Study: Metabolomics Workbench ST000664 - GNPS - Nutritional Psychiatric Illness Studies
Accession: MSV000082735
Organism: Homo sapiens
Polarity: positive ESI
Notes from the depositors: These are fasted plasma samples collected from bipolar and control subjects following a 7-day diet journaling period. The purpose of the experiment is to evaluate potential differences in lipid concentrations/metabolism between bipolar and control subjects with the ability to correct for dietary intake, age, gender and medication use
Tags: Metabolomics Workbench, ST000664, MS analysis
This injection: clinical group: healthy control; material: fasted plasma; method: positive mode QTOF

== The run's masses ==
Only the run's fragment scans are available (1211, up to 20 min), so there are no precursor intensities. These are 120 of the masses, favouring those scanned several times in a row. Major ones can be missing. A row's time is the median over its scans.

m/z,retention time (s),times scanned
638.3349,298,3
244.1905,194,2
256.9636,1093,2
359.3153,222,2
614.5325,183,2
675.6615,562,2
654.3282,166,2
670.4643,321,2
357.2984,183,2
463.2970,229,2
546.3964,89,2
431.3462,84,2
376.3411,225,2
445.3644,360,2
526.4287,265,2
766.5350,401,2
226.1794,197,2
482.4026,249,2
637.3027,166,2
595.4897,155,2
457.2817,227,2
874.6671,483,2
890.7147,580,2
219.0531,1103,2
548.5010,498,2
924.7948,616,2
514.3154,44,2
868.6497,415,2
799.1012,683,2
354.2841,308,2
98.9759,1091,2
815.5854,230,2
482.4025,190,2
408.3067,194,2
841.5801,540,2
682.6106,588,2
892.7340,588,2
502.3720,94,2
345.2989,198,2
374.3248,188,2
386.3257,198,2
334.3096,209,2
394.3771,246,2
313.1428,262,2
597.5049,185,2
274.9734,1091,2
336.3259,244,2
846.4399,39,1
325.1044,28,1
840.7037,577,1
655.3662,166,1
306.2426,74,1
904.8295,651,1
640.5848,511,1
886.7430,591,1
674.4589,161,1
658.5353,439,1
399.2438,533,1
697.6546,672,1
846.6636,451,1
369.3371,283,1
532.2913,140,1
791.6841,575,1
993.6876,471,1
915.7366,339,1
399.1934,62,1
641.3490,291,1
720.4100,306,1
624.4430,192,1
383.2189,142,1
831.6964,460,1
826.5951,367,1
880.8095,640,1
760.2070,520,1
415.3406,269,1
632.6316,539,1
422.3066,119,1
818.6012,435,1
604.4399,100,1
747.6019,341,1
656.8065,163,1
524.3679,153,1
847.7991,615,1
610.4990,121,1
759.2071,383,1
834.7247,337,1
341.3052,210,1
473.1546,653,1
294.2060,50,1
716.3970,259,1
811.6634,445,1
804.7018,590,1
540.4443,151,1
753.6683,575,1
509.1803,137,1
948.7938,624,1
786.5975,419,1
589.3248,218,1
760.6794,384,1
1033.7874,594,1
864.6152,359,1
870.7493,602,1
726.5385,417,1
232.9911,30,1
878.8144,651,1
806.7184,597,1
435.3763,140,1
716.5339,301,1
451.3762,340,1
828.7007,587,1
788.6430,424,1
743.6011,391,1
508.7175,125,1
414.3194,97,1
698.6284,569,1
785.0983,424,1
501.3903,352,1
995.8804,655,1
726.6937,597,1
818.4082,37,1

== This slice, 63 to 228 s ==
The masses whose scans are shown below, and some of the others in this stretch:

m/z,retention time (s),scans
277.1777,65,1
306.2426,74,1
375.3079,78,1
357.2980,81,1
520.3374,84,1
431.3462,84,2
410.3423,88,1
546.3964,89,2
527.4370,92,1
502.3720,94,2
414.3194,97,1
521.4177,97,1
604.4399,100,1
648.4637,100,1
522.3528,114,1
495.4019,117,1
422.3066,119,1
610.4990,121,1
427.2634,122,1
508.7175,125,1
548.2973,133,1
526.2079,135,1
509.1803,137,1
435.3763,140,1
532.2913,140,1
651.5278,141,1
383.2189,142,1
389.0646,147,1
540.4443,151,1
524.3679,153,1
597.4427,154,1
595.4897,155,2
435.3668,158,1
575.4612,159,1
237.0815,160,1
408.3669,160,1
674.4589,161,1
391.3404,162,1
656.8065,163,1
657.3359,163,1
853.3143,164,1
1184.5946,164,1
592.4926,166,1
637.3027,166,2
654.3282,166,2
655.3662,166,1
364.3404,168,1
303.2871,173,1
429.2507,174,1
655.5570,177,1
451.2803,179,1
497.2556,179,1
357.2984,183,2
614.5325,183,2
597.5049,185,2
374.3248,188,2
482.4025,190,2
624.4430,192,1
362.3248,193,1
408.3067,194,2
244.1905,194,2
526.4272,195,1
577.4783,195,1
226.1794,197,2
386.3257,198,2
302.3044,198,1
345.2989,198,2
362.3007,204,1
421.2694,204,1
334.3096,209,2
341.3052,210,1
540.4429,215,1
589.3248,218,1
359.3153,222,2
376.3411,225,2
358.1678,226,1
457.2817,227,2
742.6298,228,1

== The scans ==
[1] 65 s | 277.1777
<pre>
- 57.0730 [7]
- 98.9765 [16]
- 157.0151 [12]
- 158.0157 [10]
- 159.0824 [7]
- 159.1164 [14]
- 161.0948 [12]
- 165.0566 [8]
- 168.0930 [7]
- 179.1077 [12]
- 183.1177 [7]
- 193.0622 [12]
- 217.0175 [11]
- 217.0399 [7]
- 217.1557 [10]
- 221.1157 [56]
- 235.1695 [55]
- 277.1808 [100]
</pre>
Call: Likely formula C17H24O3 ([M+H]+, ion C17H25O3+). Estimated probability 0.93.
Peak formulas, by exact mass:
- 277.1808 C17H25O3+ (precursor)
- 235.1695 C15H23O2+ (C2H2O lost)
- 221.1157 C13H17O3+ (C4H8 lost)
- 183.1177 C14H15+
- 179.1077 C11H15O2+ (C6H10O lost)
- 159.1164 C12H15+

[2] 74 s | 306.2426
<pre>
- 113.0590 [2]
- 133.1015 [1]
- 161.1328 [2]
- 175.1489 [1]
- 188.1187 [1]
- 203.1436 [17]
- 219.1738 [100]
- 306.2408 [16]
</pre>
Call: Ion formula C19H32NO2+; adduct and structure open. Estimated probability 0.99. Likely class: Benzene and substituted derivatives.
Peak formulas, by exact mass:
- 306.2408 C19H32NO2+ (precursor)
- 219.1738 C15H23O+ (C4H9NO lost)
- 203.1436 C14H19O+

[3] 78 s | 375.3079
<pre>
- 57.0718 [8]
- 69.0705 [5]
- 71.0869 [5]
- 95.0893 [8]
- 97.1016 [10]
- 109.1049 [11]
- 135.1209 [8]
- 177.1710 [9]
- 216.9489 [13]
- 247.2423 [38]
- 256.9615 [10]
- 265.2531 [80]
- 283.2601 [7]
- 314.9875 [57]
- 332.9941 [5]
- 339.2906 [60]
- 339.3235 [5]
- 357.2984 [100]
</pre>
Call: Ion formula C21H43O5+; adduct and structure open. Another ion of the same compound would help confirm this. Estimated probability 0.95.
Peak formulas, by exact mass:
- 357.2984 C21H41O4+ (H2O lost)
- 339.2906 C21H39O3+ (2 H2O lost)
- 265.2531 C18H33O+
- 247.2423 C18H31+
- 97.1016 C7H13+
- 69.0705 C5H9+

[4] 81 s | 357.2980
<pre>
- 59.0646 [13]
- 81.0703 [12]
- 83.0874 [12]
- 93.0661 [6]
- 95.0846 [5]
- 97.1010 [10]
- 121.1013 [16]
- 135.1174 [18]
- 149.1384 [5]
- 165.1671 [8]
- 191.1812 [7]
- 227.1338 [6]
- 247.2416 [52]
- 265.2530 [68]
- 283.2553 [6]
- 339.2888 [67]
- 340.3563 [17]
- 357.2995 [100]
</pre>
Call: Ion formula C21H41O4+; adduct and structure open. Estimated probability 1.00. Likely class: Glycerolipids.
Peak formulas, by exact mass:
- 357.2995 C21H41O4+ (precursor)
- 339.2888 C21H39O3+ (H2O lost)
- 265.2530 C18H33O+ (C3H8O3 lost)
- 247.2416 C18H31+
- 135.1174 C10H15+
- 121.1013 C9H13+
- 97.1010 C7H13+
- 95.0846 C7H11+
- 81.0703 C6H9+

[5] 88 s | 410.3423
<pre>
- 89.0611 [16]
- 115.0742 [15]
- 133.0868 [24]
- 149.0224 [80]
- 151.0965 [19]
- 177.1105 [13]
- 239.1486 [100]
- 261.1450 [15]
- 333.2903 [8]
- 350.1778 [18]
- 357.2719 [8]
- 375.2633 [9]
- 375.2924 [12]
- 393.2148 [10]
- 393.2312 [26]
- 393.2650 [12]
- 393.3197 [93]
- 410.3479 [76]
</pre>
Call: Likely formula C21H44O6 ([M+NH4]+, ion C21H48NO6+). Estimated probability 0.95. Likely class: Organooxygen compounds.
Peak formulas, by exact mass:
- 410.3479 C21H48NO6+ (precursor)
- 393.3197 C21H45O6+ (NH3 lost)
- 239.1486 C10H23O6+
- 151.0965 C6H15O4+
- 115.0742 C6H11O2+
Candidates for C21H44O6 [M+NH4]+, with the chance of each:
- 2-[2-[2-[2-(2-undecoxyethoxy)ethoxy]ethoxy]ethoxy]ethanol, CCCCCCCCCCCOCCOCCOCCOCCOCCO (0.38)
- CCCCCCC(C)CCCOCCOCCOCCOCCOCCO (0.10)
- CCCCCCCC(C)CCOCCOCCOCCOCCOCCO (0.10)
- CC(C)CCCCCCCCOCCOCCOCCOCCOCCO (0.04)
- CCCCC(CC)CCCCOCCOCCOCCOCCOCCO (0.03)
- something else (0.35)

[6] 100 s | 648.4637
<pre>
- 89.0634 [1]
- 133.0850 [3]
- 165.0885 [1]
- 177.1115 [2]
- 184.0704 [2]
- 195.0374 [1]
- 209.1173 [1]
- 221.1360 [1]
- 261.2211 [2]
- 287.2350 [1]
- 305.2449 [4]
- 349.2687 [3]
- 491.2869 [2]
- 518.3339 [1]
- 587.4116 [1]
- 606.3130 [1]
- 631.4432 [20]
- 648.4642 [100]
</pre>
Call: Likely formula C34H62O10 ([M+NH4]+, ion C34H66NO10+). Estimated probability 0.92.
Peak formulas, by exact mass:
- 648.4642 C34H66NO10+ (precursor)
- 631.4432 C34H63O10+ (NH3 lost)
- 587.4116 C32H59O9+ (C2H7NO lost)
- 518.3339 C26H48NO9+
- 491.2869 C24H43O10+
- 287.2350 C20H31O+
- 261.2211 C18H29O+
- 209.1173 C12H17O3+
Candidates for C34H62O10 [M+NH4]+, with the chance of each:
- CCCCCCCCCCc1ccc(OCCOCCOCCOCCOCCOCCOCCOCCOCCO)cc1 (in silico) (0.20)
- CCC(C)(C)c1ccc(OCCOCCOCCOCCOCCOCCOCCOCCOCCO)c(C(C)(C)CC)c1 (0.03)
- something else (0.77)

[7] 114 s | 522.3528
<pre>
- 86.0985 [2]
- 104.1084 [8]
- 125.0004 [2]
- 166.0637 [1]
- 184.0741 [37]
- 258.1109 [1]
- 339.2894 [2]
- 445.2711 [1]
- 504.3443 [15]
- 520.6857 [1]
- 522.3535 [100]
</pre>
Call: Ion formula C26H53NO7P+; adduct and structure open. Estimated probability 1.00. Likely class: Glycerophospholipids.
Peak formulas, by exact mass:
- 522.3535 C26H53NO7P+ (precursor)
- 504.3443 C26H51NO6P+ (H2O lost)
- 339.2894 C21H39O3+
- 184.0741 C5H15NO4P+
- 125.0004 C2H6O4P+

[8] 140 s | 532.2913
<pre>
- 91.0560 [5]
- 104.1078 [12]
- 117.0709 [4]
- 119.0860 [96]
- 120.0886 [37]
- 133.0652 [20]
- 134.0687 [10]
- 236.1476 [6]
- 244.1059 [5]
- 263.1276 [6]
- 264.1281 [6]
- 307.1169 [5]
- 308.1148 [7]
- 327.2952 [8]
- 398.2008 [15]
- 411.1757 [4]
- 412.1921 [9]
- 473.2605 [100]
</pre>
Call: Low-mass fragments fit 119.0860 C9H11+, 104.1078 C5H14NO+. Formula: undetermined. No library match.

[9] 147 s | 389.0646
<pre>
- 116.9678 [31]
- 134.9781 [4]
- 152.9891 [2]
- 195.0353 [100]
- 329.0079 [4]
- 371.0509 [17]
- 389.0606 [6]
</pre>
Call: The ion at 195.0353 would be the monomer if this is a proton-bound dimer. Candidate ion formulas, none certain: C13H18N4O6PS+ 0.17. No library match.

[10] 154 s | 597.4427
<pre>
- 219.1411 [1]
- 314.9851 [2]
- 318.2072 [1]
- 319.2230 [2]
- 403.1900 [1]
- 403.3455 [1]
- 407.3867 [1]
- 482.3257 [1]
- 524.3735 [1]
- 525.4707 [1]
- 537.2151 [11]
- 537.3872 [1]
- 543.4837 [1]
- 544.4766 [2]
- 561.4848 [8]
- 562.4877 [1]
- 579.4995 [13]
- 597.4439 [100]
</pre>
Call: Tentative composition C36H62NaO5+. Another ion of the same compound would help confirm this.

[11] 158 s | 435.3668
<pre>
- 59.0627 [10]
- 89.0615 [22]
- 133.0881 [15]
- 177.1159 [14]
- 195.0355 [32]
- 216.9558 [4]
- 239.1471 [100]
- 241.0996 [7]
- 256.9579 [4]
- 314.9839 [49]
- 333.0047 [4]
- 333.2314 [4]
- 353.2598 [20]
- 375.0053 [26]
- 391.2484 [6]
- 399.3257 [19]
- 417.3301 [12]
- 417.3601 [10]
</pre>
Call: Tentative composition C24H51O6+.

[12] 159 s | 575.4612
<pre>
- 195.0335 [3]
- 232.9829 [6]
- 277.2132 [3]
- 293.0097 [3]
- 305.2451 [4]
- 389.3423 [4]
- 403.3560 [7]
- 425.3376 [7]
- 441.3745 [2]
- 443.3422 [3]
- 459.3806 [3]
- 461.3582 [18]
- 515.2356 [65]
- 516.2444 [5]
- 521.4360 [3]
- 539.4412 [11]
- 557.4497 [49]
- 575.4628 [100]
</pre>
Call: Tentative composition C36H63O5+. A better scan would help confirm this.

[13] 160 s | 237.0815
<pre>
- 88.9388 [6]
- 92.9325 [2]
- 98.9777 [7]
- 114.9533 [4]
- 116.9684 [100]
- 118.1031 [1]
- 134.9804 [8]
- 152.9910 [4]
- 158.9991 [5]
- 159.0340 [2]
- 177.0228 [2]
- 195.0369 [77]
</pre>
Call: Reads as inorganic or metal-containing ion. Estimated probability 0.93.

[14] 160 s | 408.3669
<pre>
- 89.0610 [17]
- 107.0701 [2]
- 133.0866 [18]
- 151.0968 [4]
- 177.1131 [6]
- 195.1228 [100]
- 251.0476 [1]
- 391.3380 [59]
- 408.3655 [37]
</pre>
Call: Tentatively 2-[2-[2-(2-tetradecoxyethoxy)ethoxy]ethoxy]ethanol, CCCCCCCCCCCCCCOCCOCCOCCOCCO or a related isomer (C22H46O5, [M+NH4]+). Estimated probability 0.51. Likely class: Organooxygen compounds.
Peak formulas, by exact mass:
- 408.3655 C22H50NO5+ (precursor)
- 195.1228 C8H19O5+

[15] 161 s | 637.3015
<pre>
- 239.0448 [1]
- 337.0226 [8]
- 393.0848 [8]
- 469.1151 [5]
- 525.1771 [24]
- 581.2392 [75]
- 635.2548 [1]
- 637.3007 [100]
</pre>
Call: Tentative composition C33H51O8P2+. Another ion of the same compound would help confirm this. Estimated probability 0.71.
Peak formulas, by exact mass:
- 637.3007 C33H51O8P2+ (precursor)
- 581.2392 C29H43O8P2+ (C4H8 lost)
- 525.1771 C25H35O8P2+
- 469.1151 C21H27O8P2+
- 393.0848 C15H23O8P2+
- 337.0226 C11H15O8P2+

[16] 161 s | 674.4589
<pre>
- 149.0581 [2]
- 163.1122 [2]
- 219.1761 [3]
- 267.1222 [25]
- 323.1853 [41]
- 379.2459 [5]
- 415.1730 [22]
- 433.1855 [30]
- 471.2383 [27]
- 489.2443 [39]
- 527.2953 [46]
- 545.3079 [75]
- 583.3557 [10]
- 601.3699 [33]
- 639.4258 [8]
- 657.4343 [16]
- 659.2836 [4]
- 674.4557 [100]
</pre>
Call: Mass differences fit NH3 to 657.4343, H2O + NH3 to 639.4258. Formula: undetermined. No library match.

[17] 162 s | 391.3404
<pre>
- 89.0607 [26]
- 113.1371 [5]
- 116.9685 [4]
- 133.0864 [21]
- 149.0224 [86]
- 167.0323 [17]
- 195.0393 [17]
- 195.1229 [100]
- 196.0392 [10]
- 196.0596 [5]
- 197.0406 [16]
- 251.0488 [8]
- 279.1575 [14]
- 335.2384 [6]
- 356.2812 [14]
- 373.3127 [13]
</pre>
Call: Elutes with scan 14, and together they fit one molecule, C22H46O5, as [M+NH4]+ there and [M+H]+ here. Without that clue: Low-mass fragments fit 133.0864 C6H13O3+, 89.0607 C4H9O2+. Possible markers: 133.0864 (polyethylene glycol unit), 89.0607 (polyethylene glycol unit). Formula: undetermined. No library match.

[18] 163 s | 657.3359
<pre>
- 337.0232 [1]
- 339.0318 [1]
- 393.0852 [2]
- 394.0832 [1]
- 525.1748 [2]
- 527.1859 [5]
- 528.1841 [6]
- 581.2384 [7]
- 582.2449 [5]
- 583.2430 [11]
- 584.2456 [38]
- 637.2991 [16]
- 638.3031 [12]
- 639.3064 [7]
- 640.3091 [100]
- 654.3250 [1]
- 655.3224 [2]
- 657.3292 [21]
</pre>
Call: Candidate ion formulas, none certain: C35H49N2O10+ 0.18. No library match.

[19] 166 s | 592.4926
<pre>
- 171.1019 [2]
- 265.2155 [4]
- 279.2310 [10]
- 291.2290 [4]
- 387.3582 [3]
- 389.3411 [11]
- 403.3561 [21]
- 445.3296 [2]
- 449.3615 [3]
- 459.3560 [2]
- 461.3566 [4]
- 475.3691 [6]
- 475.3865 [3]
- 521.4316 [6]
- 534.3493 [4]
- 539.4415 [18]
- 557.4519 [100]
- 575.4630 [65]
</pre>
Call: Tentative composition C36H66NO5+. Another ion of the same compound would help confirm this.

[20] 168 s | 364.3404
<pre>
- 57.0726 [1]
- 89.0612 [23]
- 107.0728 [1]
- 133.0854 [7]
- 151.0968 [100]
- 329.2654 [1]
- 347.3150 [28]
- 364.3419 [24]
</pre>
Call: [M+NH4]+ of C20H42O4; probably 2-[2-(2-tetradecoxyethoxy)ethoxy]ethanol, CCCCCCCCCCCCCCOCCOCCOCCO or a near isomer. Estimated probability 0.72. Likely class: Organooxygen compounds.
Peak formulas, by exact mass:
- 364.3419 C20H46NO4+ (precursor)
- 347.3150 C20H43O4+ (NH3 lost)
- 151.0968 C6H15O4+

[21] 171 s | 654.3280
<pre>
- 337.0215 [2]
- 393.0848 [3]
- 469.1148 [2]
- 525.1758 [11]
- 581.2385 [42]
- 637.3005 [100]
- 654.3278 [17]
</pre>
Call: Tentative composition C33H54NO8P2+. Estimated probability 0.51.
Peak formulas, by exact mass:
- 654.3278 C33H54NO8P2+ (precursor)
- 637.3005 C33H51O8P2+ (NH3 lost)
- 581.2385 C29H43O8P2+ (C4H11N lost)
Candidates for C33H50O8P2 [M+NH4]+, with the chance of each:
- CC(C)(C)c1ccc(OP2(=O)OCC3(CO2)COP(=O)(Oc2ccc(C(C)(C)C)cc2C(C)(C)C)OC3)c(C(C)(C)C)c1 (0.38)
- something else (0.62)

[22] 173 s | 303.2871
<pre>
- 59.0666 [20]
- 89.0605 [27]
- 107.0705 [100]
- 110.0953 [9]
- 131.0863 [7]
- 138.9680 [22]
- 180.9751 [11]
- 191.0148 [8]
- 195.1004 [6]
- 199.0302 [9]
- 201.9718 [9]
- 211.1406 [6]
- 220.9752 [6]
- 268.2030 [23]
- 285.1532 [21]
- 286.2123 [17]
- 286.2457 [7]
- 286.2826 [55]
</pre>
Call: Tentative composition C18H39O3+. Another ion of the same compound would help confirm this.

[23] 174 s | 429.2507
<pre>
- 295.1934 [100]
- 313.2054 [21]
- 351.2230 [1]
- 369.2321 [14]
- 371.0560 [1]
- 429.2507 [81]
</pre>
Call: Mass differences fit C2H4O2 to 369.2321. Candidate ion formulas, none certain: C28H33N2O2+ 0.20; C19H43O6P2+ 0.11. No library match.

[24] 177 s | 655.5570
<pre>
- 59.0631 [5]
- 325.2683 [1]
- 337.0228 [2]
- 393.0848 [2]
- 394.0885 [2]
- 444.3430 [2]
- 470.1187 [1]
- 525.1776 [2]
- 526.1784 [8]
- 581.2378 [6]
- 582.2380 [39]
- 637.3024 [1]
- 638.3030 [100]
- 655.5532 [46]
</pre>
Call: Ion formula C38H75N2O6+; adduct and structure open. Another ion of the same compound would help confirm this. Much of the strong signal is not assigned to this ion.

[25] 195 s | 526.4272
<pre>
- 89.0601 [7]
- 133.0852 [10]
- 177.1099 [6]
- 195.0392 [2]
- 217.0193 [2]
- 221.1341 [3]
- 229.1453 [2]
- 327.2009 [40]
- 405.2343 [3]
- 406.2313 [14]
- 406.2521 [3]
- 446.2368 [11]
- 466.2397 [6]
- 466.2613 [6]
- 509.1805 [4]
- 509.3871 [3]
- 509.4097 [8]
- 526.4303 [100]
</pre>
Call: Likely formula C27H56O8 ([M+NH4]+, ion C27H60NO8+). Estimated probability 0.74.
Peak formulas, by exact mass:
- 526.4303 C27H60NO8+ (precursor)
- 327.2009 C14H31O8+

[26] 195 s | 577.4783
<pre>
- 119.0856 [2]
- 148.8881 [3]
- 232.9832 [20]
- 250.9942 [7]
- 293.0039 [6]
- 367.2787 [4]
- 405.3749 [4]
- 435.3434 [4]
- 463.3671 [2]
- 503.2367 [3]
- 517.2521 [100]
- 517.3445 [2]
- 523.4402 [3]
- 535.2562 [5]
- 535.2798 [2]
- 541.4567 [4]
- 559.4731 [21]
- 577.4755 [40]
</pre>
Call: Tentative composition C36H65O5+. A better scan would help confirm this. Much of the strong signal is not assigned to this ion.

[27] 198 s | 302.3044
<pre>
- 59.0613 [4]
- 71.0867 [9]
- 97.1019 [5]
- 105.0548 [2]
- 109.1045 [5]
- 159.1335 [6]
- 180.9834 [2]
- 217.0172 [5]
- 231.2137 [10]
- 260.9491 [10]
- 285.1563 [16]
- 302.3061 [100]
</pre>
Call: Tentative composition C18H40NO2+.

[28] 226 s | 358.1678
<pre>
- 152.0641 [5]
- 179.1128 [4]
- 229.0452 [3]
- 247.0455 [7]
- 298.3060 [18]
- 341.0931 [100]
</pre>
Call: Tentative composition C18H21FN5O2+. A better scan would help confirm this. Much of the strong signal is not assigned to this ion.

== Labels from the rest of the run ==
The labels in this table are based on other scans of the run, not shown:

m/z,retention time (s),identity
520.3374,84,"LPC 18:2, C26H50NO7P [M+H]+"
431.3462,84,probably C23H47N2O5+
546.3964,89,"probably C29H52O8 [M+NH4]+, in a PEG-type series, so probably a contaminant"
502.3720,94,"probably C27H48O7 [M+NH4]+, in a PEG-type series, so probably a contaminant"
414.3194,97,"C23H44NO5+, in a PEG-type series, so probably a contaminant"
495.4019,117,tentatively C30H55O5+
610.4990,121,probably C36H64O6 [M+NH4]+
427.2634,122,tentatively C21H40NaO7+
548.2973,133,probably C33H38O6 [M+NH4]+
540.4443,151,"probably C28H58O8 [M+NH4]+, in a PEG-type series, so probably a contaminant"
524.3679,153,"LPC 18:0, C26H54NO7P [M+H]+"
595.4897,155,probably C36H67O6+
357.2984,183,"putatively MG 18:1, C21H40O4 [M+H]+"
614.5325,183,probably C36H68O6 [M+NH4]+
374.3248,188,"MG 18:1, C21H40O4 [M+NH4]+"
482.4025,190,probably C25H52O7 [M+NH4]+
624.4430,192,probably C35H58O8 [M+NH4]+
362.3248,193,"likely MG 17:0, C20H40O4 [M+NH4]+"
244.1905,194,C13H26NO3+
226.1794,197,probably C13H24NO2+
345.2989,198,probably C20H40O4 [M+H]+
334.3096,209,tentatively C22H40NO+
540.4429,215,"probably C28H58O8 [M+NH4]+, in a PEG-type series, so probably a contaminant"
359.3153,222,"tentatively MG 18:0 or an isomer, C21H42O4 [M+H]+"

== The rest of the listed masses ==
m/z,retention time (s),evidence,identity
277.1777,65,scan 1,probably C17H24O3 [M+H]+
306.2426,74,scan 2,C19H32NO2+
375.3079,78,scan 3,probably C21H43O5+
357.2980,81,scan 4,C21H41O4+
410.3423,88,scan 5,probably C21H44O6 [M+NH4]+
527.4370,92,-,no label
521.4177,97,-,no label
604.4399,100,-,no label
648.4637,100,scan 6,probably C34H62O10 [M+NH4]+
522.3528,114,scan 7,C26H53NO7P+
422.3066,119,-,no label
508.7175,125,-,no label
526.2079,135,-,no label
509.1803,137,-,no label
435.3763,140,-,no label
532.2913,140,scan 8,no label
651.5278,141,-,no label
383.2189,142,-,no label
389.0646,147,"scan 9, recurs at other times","no label (perhaps background, or a peak's tail)"
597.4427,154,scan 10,tentatively C36H62NaO5+
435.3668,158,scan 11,tentatively C24H51O6+
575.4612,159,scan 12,tentatively C36H63O5+
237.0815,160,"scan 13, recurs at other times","probably an inorganic or metal-containing ion (perhaps background, or a peak's tail)"
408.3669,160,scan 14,"tentatively 2-[2-[2-(2-tetradecoxyethoxy)ethoxy]ethoxy]ethanol or an isomer, C22H46O5 [M+NH4]+, usually a lab contaminant"
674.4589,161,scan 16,no label
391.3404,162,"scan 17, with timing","probably [M+H]+ of the molecule that gives 408.3669 (C22H46O5), usually a lab contaminant"
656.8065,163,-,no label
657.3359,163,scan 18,no label
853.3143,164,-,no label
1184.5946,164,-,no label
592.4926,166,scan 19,tentatively C36H66NO5+
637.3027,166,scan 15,tentatively C33H51O8P2+
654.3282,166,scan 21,tentatively C33H54NO8P2+
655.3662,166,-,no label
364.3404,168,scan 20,"likely 2-[2-(2-tetradecoxyethoxy)ethoxy]ethanol or an isomer, C20H42O4 [M+NH4]+, usually a lab contaminant"
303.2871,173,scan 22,tentatively C18H39O3+
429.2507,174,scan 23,no label
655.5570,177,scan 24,probably C38H75N2O6+ (the spectrum may be mixed)
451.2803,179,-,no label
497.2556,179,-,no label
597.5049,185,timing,probably [M+H]+ of the molecule that gives 614.5325 (C36H68O6)
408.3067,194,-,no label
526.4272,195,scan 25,probably C27H56O8 [M+NH4]+
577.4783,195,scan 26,tentatively C36H65O5+ (the spectrum may be mixed)
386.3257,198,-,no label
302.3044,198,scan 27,tentatively C18H40NO2+
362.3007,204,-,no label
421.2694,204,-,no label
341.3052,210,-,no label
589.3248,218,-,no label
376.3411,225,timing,probably [M+NH4]+ of the molecule that gives 359.3153 (tentatively MG 18:0 or an isomer)
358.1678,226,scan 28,tentatively C18H21FN5O2+ (the spectrum may be mixed)
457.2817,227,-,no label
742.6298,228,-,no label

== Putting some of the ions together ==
- At 160 s, 2 masses probably come from one molecule, tentatively 2-[2-[2-(2-tetradecoxyethoxy)ethoxy]ethoxy]ethanol or an isomer (C22H46O5), usually a lab contaminant: 408.3669 [M+NH4]+ and 391.3404 [M+H]+.
- At 183 s, 2 masses probably come from one molecule, C36H68O6: 614.5325 [M+NH4]+ and 597.5049 [M+H]+.
- At 222 s, 2 masses probably come from one molecule, tentatively MG 18:0 or an isomer (C21H42O4): 359.3153 [M+H]+ and 376.3411 [M+NH4]+.